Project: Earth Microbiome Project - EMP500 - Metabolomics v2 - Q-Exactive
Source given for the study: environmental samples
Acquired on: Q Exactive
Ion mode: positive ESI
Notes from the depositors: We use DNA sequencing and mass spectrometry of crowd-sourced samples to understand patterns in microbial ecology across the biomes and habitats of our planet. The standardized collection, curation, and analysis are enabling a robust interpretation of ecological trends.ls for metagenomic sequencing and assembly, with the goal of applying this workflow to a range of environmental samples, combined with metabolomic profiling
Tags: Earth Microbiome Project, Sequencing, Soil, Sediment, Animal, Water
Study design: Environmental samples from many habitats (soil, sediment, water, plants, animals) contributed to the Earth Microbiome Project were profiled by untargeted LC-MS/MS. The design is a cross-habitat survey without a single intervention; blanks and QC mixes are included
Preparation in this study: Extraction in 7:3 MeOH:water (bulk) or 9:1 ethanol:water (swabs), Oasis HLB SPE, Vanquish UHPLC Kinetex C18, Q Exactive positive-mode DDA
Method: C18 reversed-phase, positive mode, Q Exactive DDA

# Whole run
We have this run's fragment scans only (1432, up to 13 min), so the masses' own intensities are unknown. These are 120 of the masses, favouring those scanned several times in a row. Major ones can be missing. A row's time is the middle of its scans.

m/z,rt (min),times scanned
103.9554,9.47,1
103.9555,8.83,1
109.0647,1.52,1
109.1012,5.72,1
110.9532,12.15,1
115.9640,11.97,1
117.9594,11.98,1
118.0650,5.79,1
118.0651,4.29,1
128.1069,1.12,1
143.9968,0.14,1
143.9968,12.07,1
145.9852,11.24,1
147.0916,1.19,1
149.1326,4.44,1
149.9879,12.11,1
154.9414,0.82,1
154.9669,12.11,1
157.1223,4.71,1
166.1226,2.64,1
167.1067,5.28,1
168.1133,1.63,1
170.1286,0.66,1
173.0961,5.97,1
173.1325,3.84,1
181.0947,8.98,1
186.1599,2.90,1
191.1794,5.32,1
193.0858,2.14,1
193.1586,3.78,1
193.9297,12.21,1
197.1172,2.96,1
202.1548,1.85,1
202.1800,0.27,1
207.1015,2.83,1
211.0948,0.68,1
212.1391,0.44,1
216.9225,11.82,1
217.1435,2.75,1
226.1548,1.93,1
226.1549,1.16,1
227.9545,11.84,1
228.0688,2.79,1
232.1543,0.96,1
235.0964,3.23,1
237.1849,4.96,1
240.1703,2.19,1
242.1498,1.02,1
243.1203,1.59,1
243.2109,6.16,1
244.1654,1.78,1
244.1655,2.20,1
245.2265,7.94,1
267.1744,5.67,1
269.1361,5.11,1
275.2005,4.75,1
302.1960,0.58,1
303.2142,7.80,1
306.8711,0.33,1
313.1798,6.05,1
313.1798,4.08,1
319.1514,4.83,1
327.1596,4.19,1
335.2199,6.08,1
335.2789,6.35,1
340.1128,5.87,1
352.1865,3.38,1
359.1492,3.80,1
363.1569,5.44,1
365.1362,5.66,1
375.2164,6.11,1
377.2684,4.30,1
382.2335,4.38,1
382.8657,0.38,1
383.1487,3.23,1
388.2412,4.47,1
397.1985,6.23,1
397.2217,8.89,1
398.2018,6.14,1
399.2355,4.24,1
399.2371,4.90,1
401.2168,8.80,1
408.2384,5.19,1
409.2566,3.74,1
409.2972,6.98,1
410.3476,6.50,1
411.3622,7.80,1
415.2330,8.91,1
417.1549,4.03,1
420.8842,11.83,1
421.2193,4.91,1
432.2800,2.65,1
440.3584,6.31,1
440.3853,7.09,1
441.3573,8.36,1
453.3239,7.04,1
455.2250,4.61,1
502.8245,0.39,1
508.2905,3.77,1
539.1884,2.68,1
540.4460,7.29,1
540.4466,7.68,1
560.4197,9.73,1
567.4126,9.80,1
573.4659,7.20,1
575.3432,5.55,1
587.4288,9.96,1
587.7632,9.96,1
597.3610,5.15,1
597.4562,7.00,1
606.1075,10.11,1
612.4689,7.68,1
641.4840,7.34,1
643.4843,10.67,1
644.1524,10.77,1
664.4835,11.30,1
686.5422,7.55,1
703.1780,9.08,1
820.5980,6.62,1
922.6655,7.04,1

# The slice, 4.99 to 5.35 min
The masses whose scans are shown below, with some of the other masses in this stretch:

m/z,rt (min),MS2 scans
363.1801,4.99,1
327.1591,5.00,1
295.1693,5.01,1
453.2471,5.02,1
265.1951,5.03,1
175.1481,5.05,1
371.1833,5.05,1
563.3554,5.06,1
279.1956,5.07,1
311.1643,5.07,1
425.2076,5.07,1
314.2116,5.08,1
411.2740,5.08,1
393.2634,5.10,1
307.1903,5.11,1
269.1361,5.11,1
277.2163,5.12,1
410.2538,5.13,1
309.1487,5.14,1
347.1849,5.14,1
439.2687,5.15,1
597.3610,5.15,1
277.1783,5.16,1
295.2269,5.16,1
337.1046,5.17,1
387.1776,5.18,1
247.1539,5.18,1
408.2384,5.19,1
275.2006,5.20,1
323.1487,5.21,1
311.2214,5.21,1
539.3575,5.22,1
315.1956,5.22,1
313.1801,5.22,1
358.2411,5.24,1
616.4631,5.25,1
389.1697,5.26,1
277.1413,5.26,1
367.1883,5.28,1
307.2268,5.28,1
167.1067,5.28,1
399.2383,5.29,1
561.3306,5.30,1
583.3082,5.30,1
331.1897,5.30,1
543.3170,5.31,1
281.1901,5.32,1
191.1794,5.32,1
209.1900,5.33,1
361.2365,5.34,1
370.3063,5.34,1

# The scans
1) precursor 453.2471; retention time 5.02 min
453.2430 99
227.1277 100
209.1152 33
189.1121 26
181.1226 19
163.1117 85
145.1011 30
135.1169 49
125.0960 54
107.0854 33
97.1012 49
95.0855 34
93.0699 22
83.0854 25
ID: Possibly a dimer of the ion at 227.1277. By mass alone: 163.1117 C11H15O+, 145.1011 C11H13+, 135.1169 C10H15+, 125.0960 C8H13O+, 107.0854 C8H11+, 97.1012 C7H13+, 95.0855 C7H11+, 93.0699 C7H9+, 83.0854 C6H11+. Formula candidates: C24H37O8+ 0.26. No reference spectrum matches.

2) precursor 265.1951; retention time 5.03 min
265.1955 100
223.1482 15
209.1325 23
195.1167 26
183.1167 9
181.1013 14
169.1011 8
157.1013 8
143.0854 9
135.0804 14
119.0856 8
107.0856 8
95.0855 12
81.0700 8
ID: The ion is C20H25+.
Assigned peaks:
265.1955 C20H25+ precursor
223.1482 C17H19+ (C3H6 lost)
209.1325 C16H17+ (C4H8 lost)
195.1167 C15H15+ (C5H10 lost)
183.1167 C14H15+ (C6H10 lost)
181.1013 C14H13+ (C6H12 lost)
169.1011 C13H13+ (C7H12 lost)
157.1013 C12H13+ (C8H12 lost)
143.0854 C11H11+ (C9H14 lost)
119.0856 C9H11+ (C11H14 lost)
107.0856 C8H11+ (C12H14 lost)
95.0855 C7H11+ (C13H14 lost)
81.0700 C6H9+ (C14H16 lost)

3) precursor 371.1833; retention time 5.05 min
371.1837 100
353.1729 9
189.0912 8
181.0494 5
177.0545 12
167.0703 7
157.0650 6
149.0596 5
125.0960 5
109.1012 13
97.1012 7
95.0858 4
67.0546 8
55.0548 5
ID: Ion C20H28NaO5+, likely [M+Na]+ of C20H28O5; structure open.
Assigned peaks:
371.1837 C20H28NaO5+ precursor
353.1729 C20H26NaO4+ (H2O lost)
189.0912 C12H13O2+ (C8H15NaO3 lost)
181.0494 C9H9O4+ (C11H19NaO lost)
177.0545 C10H9O3+ (C10H19NaO2 lost)
167.0703 C9H11O3+
157.0650 C11H9O+
149.0596 C9H9O2+
125.0960 C8H13O+
109.1012 C8H13+
97.1012 C7H13+
95.0858 C7H11+
67.0546 C5H7+
55.0548 C4H7+

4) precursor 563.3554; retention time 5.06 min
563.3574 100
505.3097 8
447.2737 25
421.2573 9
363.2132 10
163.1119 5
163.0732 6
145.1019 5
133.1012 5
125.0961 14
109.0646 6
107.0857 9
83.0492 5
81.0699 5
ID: Best ion formula, uncertain: C30H52NaO8+.
Assigned peaks:
563.3574 C30H52NaO8+ precursor
363.2132 C19H32NaO5+
163.1119 C11H15O+
163.0732 C8H12NaO2+
145.1019 C11H13+
133.1012 C10H13+
125.0961 C8H13O+
109.0646 C7H9O+
107.0857 C8H11+
83.0492 C5H7O+
81.0699 C6H9+

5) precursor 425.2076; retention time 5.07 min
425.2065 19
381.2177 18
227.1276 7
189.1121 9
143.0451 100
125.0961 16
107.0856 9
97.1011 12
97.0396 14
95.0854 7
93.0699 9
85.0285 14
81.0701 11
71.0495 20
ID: Precursor loses CO2 to 381.2177. By mass alone: 143.0451 C5H7N2O3+, 125.0961 C8H13O+, 107.0856 C8H11+, 97.1011 C7H13+, 97.0396 C4H5N2O+, 95.0854 C7H11+, 93.0699 C7H9+, 85.0285 C4H5O2+, 81.0701 C6H9+, 71.0495 C4H7O+. Formula candidates: C24H29N2O5+ 0.31. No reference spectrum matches.

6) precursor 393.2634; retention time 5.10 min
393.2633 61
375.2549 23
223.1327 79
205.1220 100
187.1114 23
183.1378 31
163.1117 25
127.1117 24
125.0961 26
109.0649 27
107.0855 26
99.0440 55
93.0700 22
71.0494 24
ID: The ion is C23H37O5+. A better scan would help confirm this.
Assigned peaks:
393.2633 C23H37O5+ precursor
223.1327 C13H19O3+ (C10H18O2 lost)
205.1220 C13H17O2+ (C10H20O3 lost)
187.1114 C13H15O+
183.1378 C11H19O2+
163.1117 C11H15O+
127.1117 C8H15O+
125.0961 C8H13O+
109.0649 C7H9O+
107.0855 C8H11+
99.0440 C5H7O2+
93.0700 C7H9+
71.0494 C4H7O+

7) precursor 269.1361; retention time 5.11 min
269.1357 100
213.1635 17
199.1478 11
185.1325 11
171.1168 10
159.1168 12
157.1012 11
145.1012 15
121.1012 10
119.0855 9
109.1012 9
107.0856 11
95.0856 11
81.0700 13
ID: Best ion formula, uncertain: C12H22NaO5+. The call may need more than this one scan.
Assigned peaks:
269.1357 C12H22NaO5+ precursor
145.1012 C11H13+
121.1012 C9H13+
119.0855 C9H11+
109.1012 C8H13+ (C4H9NaO5 lost)
107.0856 C8H11+
95.0856 C7H11+ (C5H11NaO5 lost)
81.0700 C6H9+ (C6H13NaO5 lost)

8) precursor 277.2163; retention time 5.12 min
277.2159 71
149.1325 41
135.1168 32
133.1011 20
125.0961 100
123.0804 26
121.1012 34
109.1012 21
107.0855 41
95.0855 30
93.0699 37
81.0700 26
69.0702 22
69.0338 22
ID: The ion is C18H29O2+. Class: Prenol lipids.
Assigned peaks:
277.2159 C18H29O2+ precursor
149.1325 C11H17+ (C7H12O2 lost)
135.1168 C10H15+ (C8H14O2 lost)
133.1011 C10H13+ (C8H16O2 lost)
125.0961 C8H13O+ (C10H16O lost)
123.0804 C8H11O+ (C10H18O lost)
121.1012 C9H13+ (C9H16O2 lost)
109.1012 C8H13+ (C10H16O2 lost)
107.0855 C8H11+ (C10H18O2 lost)
95.0855 C7H11+ (C11H18O2 lost)
93.0699 C7H9+ (C11H20O2 lost)
81.0700 C6H9+ (C12H20O2 lost)
69.0702 C5H9+
69.0338 C4H5O+

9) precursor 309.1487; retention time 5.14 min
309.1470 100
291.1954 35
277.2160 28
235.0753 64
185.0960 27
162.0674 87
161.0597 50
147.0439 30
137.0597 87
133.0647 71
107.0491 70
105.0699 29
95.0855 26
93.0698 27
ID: The ion is C20H21O3+.
Assigned peaks:
309.1470 C20H21O3+ precursor
235.0753 C16H11O2+ (C4H10O lost)
185.0960 C13H13O+ (C7H8O2 lost)
162.0674 C10H10O2+•
161.0597 C10H9O2+ (C10H12O lost)
147.0439 C9H7O2+ (C11H14O lost)
137.0597 C8H9O2+ (C12H12O lost)
133.0647 C9H9O+ (C11H12O2 lost)
107.0491 C7H7O+
105.0699 C8H9+
95.0855 C7H11+
93.0698 C7H9+

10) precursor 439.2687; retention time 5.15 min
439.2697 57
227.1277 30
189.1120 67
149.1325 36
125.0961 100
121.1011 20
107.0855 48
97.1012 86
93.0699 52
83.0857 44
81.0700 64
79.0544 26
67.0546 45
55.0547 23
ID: Best ion formula, uncertain: C24H39O7+.
Assigned peaks:
439.2697 C24H39O7+ precursor
227.1277 C12H19O4+
189.1120 C9H17O4+
149.1325 C11H17+
125.0961 C8H13O+
121.1011 C9H13+
107.0855 C8H11+
97.1012 C7H13+
93.0699 C7H9+
83.0857 C6H11+
81.0700 C6H9+
79.0544 C6H7+
67.0546 C5H7+
55.0547 C4H7+

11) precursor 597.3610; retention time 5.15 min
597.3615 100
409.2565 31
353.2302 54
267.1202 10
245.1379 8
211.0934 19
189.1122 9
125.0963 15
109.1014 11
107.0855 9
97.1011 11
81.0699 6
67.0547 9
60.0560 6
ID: Ion C30H54NaO10+, likely [M+Na]+ of C30H54O10; structure open.
Assigned peaks:
597.3615 C30H54NaO10+ precursor
409.2565 C21H38NaO6+ (C9H16O4 lost)
353.2302 C18H34NaO5+
267.1202 C12H20NaO5+
245.1379 C12H21O5+
211.0934 C9H16NaO4+
189.1122 C9H17O4+
125.0963 C8H13O+
109.1014 C8H13+
107.0855 C8H11+
97.1011 C7H13+
81.0699 C6H9+
67.0547 C5H7+

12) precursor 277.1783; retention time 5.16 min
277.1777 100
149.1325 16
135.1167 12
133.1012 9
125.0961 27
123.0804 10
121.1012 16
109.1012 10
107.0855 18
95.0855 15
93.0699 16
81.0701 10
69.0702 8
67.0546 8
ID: By mass alone: 149.1325 C11H17+, 135.1167 C10H15+, 133.1012 C10H13+, 125.0961 C8H13O+, 123.0804 C8H11O+, 121.1012 C9H13+, 109.1012 C8H13+, 107.0855 C8H11+, 95.0855 C7H11+, 93.0699 C7H9+, 81.0701 C6H9+, 69.0702 C5H9+, 67.0546 C5H7+. Formula: undetermined. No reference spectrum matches.

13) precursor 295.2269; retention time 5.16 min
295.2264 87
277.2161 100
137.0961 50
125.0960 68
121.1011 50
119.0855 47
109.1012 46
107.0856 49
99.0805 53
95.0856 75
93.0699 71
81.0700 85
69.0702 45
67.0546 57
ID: The ion is C18H31O3+.
Assigned peaks:
295.2264 C18H31O3+ precursor
277.2161 C18H29O2+ (H2O lost)
137.0961 C9H13O+ (C9H18O2 lost)
125.0960 C8H13O+ (C10H18O2 lost)
121.1011 C9H13+ (C9H18O3 lost)
119.0855 C9H11+ (C9H20O3 lost)
109.1012 C8H13+ (C10H18O3 lost)
107.0856 C8H11+ (C10H20O3 lost)
99.0805 C6H11O+ (C12H20O2 lost)
95.0856 C7H11+
93.0699 C7H9+
81.0700 C6H9+
69.0702 C5H9+
67.0546 C5H7+

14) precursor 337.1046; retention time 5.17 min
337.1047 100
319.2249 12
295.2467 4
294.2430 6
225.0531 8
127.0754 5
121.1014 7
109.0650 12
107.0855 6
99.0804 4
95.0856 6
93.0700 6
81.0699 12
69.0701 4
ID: Ion C18H18NaO5+, likely [M+Na]+ of C18H18O5; structure open. A better scan would help confirm this.
Assigned peaks:
337.1047 C18H18NaO5+ precursor
225.0531 C12H10NaO3+ (C6H8O2 lost)
127.0754 C7H11O2+
121.1014 C9H13+
109.0650 C7H9O+
107.0855 C8H11+
99.0804 C6H11O+
95.0856 C7H11+
93.0700 C7H9+
81.0699 C6H9+
69.0701 C5H9+

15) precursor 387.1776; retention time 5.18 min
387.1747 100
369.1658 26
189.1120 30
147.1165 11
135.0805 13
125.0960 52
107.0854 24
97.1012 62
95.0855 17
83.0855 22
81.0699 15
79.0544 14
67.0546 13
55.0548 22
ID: By mass alone: 147.1165 C11H15+, 135.0805 C9H11O+, 125.0960 C8H13O+, 107.0854 C8H11+, 97.1012 C7H13+, 95.0855 C7H11+, 83.0855 C6H11+, 81.0699 C6H9+, 79.0544 C6H7+, 67.0546 C5H7+. Formula candidates: C20H28NaO6+ 0.25. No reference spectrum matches.

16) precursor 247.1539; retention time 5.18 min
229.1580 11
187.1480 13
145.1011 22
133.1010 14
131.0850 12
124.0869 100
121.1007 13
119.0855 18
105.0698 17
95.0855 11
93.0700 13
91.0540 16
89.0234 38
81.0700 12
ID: Ion C12H23O5+, likely [M+H]+ of C12H22O5; structure open. A better scan would help confirm this.
Structure candidates for C12H22O5 [M+H]+, most likely first:
0.21 dibutyl (s)-malate, CCCCOC(=O)CC(O)C(=O)OCCCC
0.79 something else
Assigned peaks:
145.1011 C11H13+
133.1010 C10H13+
131.0850 C10H11+
121.1007 C9H13+
119.0855 C9H11+
105.0698 C8H9+
95.0855 C7H11+ (C5H12O5 lost)
93.0700 C7H9+
91.0540 C7H7+
89.0234 C3H5O3+ (C9H18O2 lost)
81.0700 C6H9+ (C6H14O5 lost)

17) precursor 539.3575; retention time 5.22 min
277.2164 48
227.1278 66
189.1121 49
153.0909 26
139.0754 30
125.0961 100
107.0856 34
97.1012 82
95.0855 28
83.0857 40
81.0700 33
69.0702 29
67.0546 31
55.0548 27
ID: Best ion formula, uncertain: C30H51O8+. A better scan would help confirm this.
Assigned peaks:
277.2164 C18H29O2+
227.1278 C12H19O4+
189.1121 C9H17O4+
153.0909 C9H13O2+
139.0754 C8H11O2+
125.0961 C8H13O+
107.0856 C8H11+
97.1012 C7H13+
95.0855 C7H11+
83.0857 C6H11+
81.0700 C6H9+
69.0702 C5H9+
67.0546 C5H7+
55.0548 C4H7+

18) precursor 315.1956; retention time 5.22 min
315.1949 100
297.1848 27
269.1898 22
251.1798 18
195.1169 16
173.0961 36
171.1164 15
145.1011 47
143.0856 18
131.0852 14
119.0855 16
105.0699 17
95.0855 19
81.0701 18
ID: The ion is C20H27O3+.
Assigned peaks:
315.1949 C20H27O3+ precursor
297.1848 C20H25O2+ (H2O lost)
269.1898 C19H25O+ (CH2O2 lost)
251.1798 C19H23+ (CH2O2 + H2O lost)
195.1169 C15H15+ (C5H12O3 lost)
173.0961 C12H13O+ (C8H14O2 lost)
171.1164 C13H15+ (C7H12O3 lost)
145.1011 C11H13+ (C9H14O3 lost)
143.0856 C11H11+ (C9H16O3 lost)
131.0852 C10H11+ (C10H16O3 lost)
119.0855 C9H11+ (C11H16O3 lost)
105.0699 C8H9+
95.0855 C7H11+
81.0701 C6H9+

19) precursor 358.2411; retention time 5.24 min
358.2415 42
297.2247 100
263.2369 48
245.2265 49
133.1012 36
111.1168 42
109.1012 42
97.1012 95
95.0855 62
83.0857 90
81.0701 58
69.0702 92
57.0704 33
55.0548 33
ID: Formula candidates: C19H36NO3S+ 0.87. If right, neutral C19H35NO3S, [M+H]+. If C19H36NO3S+: assigned product ions: 297.2247 C18H33OS+, 263.2369 C18H31O+, 245.2265 C18H29+, 133.1012 C10H13+, 111.1168 C8H15+, 109.1012 C8H13+, 97.1012 C7H13+, 95.0855 C7H11+, 83.0857 C6H11+, 81.0701 C6H9+, 69.0702 C5H9+, 57.0704 C4H9+, 55.0548 C4H7+. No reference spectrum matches.

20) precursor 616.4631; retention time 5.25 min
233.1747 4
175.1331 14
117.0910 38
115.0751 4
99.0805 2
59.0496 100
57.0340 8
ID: Likely PPG (10), CC(O)COC(C)COC(C)COC(C)COC(C)COC(C)COC(C)COC(C)COC(C)COC(C)CO (C30H62O11, [M+NH4]+). Class: Organooxygen compounds.
Structure candidates for C30H62O11 [M+NH4]+, most likely first:
0.81 PPG (10), CC(O)COC(C)COC(C)COC(C)COC(C)COC(C)COC(C)COC(C)COC(C)COC(C)CO
0.06 CC(O)COC(C)COC(C)COC(C)COC(C)COCC(C)OCC(C)OCC(C)OCC(C)OCC(C)O
0.13 something else
Assigned peaks:
175.1331 C9H19O3+
117.0910 C6H13O2+
115.0751 C6H11O2+
59.0496 C3H7O+
57.0340 C3H5O+

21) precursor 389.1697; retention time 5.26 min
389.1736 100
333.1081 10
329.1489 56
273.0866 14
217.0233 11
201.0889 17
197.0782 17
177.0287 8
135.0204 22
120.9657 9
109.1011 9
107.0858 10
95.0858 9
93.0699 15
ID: Precursor loses C4H8 to 333.1081, C2H4O2 to 329.1489. By mass alone: 109.1011 C8H13+, 107.0858 C8H11+, 95.0858 C7H11+, 93.0699 C7H9+. Formula candidates: C16H31NaO7P+ 0.19. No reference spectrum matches.

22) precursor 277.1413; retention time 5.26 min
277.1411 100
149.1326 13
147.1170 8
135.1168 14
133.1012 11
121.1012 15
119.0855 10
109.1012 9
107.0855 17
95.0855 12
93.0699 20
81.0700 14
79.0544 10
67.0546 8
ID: Ion C14H22NaO4+, likely [M+Na]+ of C14H22O4; structure open.
Assigned peaks:
277.1411 C14H22NaO4+ precursor
149.1326 C11H17+ (C3H5NaO4 lost)
147.1170 C11H15+ (C3H7NaO4 lost)
135.1168 C10H15+ (C4H7NaO4 lost)
133.1012 C10H13+ (C4H9NaO4 lost)
121.1012 C9H13+ (C5H9NaO4 lost)
119.0855 C9H11+ (C5H11NaO4 lost)
109.1012 C8H13+ (C6H9NaO4 lost)
107.0855 C8H11+ (C6H11NaO4 lost)
95.0855 C7H11+ (C7H11NaO4 lost)
93.0699 C7H9+ (C7H13NaO4 lost)
81.0700 C6H9+ (C8H13NaO4 lost)
79.0544 C6H7+ (C8H15NaO4 lost)
67.0546 C5H7+

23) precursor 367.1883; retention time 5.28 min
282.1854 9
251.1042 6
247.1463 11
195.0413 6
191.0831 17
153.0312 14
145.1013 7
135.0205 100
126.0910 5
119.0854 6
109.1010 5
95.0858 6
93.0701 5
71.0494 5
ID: By mass alone: 145.1013 C11H13+, 119.0854 C9H11+, 95.0858 C7H11+. Formula candidates: C16H32O7P+ 0.15. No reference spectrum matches.

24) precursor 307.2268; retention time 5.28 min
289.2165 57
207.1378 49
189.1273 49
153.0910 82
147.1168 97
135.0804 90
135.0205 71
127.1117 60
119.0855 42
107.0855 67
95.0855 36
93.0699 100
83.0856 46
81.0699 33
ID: Ion C19H31O3+, likely [M+H]+ of C19H30O3; structure open.
Assigned peaks:
289.2165 C19H29O2+ (H2O lost)
207.1378 C13H19O2+ (C6H12O lost)
189.1273 C13H17O+ (C6H14O2 lost)
153.0910 C9H13O2+ (C10H18O lost)
147.1168 C11H15+ (C8H16O3 lost)
135.0804 C9H11O+ (C10H20O2 lost)
127.1117 C8H15O+ (C11H16O2 lost)
119.0855 C9H11+ (C10H20O3 lost)
107.0855 C8H11+
95.0855 C7H11+
93.0699 C7H9+
83.0856 C6H11+
81.0699 C6H9+

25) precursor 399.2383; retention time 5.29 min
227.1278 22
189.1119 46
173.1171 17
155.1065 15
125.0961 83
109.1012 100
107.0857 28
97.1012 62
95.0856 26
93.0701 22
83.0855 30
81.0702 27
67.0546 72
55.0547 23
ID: Ion C21H35O7+, likely [M+H]+ of C21H34O7; structure open. A better scan would help confirm this.
Assigned peaks:
227.1278 C12H19O4+ (C9H16O3 lost)
189.1119 C9H17O4+
173.1171 C9H17O3+
155.1065 C9H15O2+
125.0961 C8H13O+
109.1012 C8H13+
107.0857 C8H11+
97.1012 C7H13+
95.0856 C7H11+
93.0701 C7H9+
83.0855 C6H11+
81.0702 C6H9+
67.0546 C5H7+
55.0547 C4H7+

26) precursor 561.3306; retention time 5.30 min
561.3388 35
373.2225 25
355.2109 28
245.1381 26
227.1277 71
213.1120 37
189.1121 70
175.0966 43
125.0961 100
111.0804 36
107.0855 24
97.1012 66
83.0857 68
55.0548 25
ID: By mass alone: 125.0961 C8H13O+, 111.0804 C7H11O+, 107.0855 C8H11+, 97.1012 C7H13+, 83.0857 C6H11+. Formula: undetermined. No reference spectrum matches.

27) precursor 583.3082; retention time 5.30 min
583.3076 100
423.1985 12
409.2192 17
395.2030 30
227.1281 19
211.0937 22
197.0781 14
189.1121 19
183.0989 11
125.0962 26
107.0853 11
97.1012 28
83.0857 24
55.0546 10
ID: Best ion formula, uncertain: C28H48NaO11+.
Assigned peaks:
583.3076 C28H48NaO11+ precursor
423.1985 C20H32NaO8+ (C8H16O3 lost)
409.2192 C20H34NaO7+ (C8H14O4 lost)
395.2030 C19H32NaO7+ (C9H16O4 lost)
227.1281 C12H19O4+
211.0937 C9H16NaO4+
197.0781 C8H14NaO4+
189.1121 C9H17O4+
183.0989 C8H16NaO3+
125.0962 C8H13O+
107.0853 C8H11+
97.1012 C7H13+
83.0857 C6H11+
55.0546 C4H7+

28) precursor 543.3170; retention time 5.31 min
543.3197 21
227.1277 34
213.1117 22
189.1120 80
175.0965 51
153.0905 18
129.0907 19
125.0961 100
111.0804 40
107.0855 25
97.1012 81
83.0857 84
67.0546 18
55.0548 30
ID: Best ion formula, uncertain: C28H47O10+. A better scan would help confirm this.
Assigned peaks:
543.3197 C28H47O10+ precursor
227.1277 C12H19O4+
213.1117 C11H17O4+
189.1120 C9H17O4+
175.0965 C8H15O4+
153.0905 C9H13O2+
129.0907 C7H13O2+
125.0961 C8H13O+
111.0804 C7H11O+
107.0855 C8H11+
97.1012 C7H13+
83.0857 C6H11+
67.0546 C5H7+
55.0548 C4H7+

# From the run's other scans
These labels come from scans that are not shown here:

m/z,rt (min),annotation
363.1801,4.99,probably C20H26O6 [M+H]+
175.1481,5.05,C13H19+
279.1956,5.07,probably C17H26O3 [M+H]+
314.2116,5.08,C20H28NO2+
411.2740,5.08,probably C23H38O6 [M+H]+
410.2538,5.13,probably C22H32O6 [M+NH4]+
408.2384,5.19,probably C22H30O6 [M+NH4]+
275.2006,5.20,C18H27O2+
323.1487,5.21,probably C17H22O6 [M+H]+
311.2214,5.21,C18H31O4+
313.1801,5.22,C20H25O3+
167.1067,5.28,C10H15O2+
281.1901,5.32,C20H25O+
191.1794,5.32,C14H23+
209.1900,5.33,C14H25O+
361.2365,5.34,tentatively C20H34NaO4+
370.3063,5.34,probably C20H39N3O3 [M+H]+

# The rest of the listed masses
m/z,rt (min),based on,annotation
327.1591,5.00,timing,probably [M+H-2H2O]+ of the molecule that gives 363.1801 (C20H26O6)
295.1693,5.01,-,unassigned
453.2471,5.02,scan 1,unassigned
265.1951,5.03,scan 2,C20H25+
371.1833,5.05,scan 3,probably C20H28O5 [M+Na]+
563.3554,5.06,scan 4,tentatively C30H52NaO8+
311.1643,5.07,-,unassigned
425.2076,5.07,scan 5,unassigned
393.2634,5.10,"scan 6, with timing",probably [M+H-H2O]+ of the molecule that gives 411.2740 (C23H38O6)
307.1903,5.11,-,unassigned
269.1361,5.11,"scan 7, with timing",probably [M+Na]+ of the molecule that gives 247.1539 (C12H22O5)
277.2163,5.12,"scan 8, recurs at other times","C18H29O2+ (perhaps background, or a peak's tail)"
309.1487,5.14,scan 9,C20H21O3+
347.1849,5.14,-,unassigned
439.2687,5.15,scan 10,tentatively C24H39O7+
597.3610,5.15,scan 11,probably C30H54O10 [M+Na]+
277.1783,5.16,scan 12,unassigned
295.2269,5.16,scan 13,C18H31O3+
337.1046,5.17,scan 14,probably C18H18O5 [M+Na]+
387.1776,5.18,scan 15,unassigned
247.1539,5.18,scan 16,probably C12H22O5 [M+H]+
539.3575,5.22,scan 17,tentatively C30H51O8+
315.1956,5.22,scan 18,C20H27O3+
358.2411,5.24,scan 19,unassigned
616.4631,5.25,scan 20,"likely PPG (10), C30H62O11 [M+NH4]+, usually a lab contaminant"
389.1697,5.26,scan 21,unassigned
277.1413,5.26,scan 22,probably C14H22O4 [M+Na]+
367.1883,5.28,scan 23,unassigned
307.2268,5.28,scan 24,probably C19H30O3 [M+H]+
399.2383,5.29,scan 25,probably C21H34O7 [M+H]+
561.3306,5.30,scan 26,unassigned
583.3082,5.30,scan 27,tentatively C28H48NaO11+
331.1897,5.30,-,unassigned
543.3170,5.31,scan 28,tentatively C28H47O10+

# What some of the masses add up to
- At 4.99 min, 2 masses probably come from one molecule, C20H26O6: 363.1801 [M+H]+ and 327.1591 [M+H-2H2O]+.
- At 5.08 min, 2 masses probably come from one molecule, C23H38O6: 411.2740 [M+H]+ and 393.2634 [M+H-H2O]+.
- At 5.18 min, 2 masses probably come from one molecule, C12H22O5: 247.1539 [M+H]+ and 269.1361 [M+Na]+.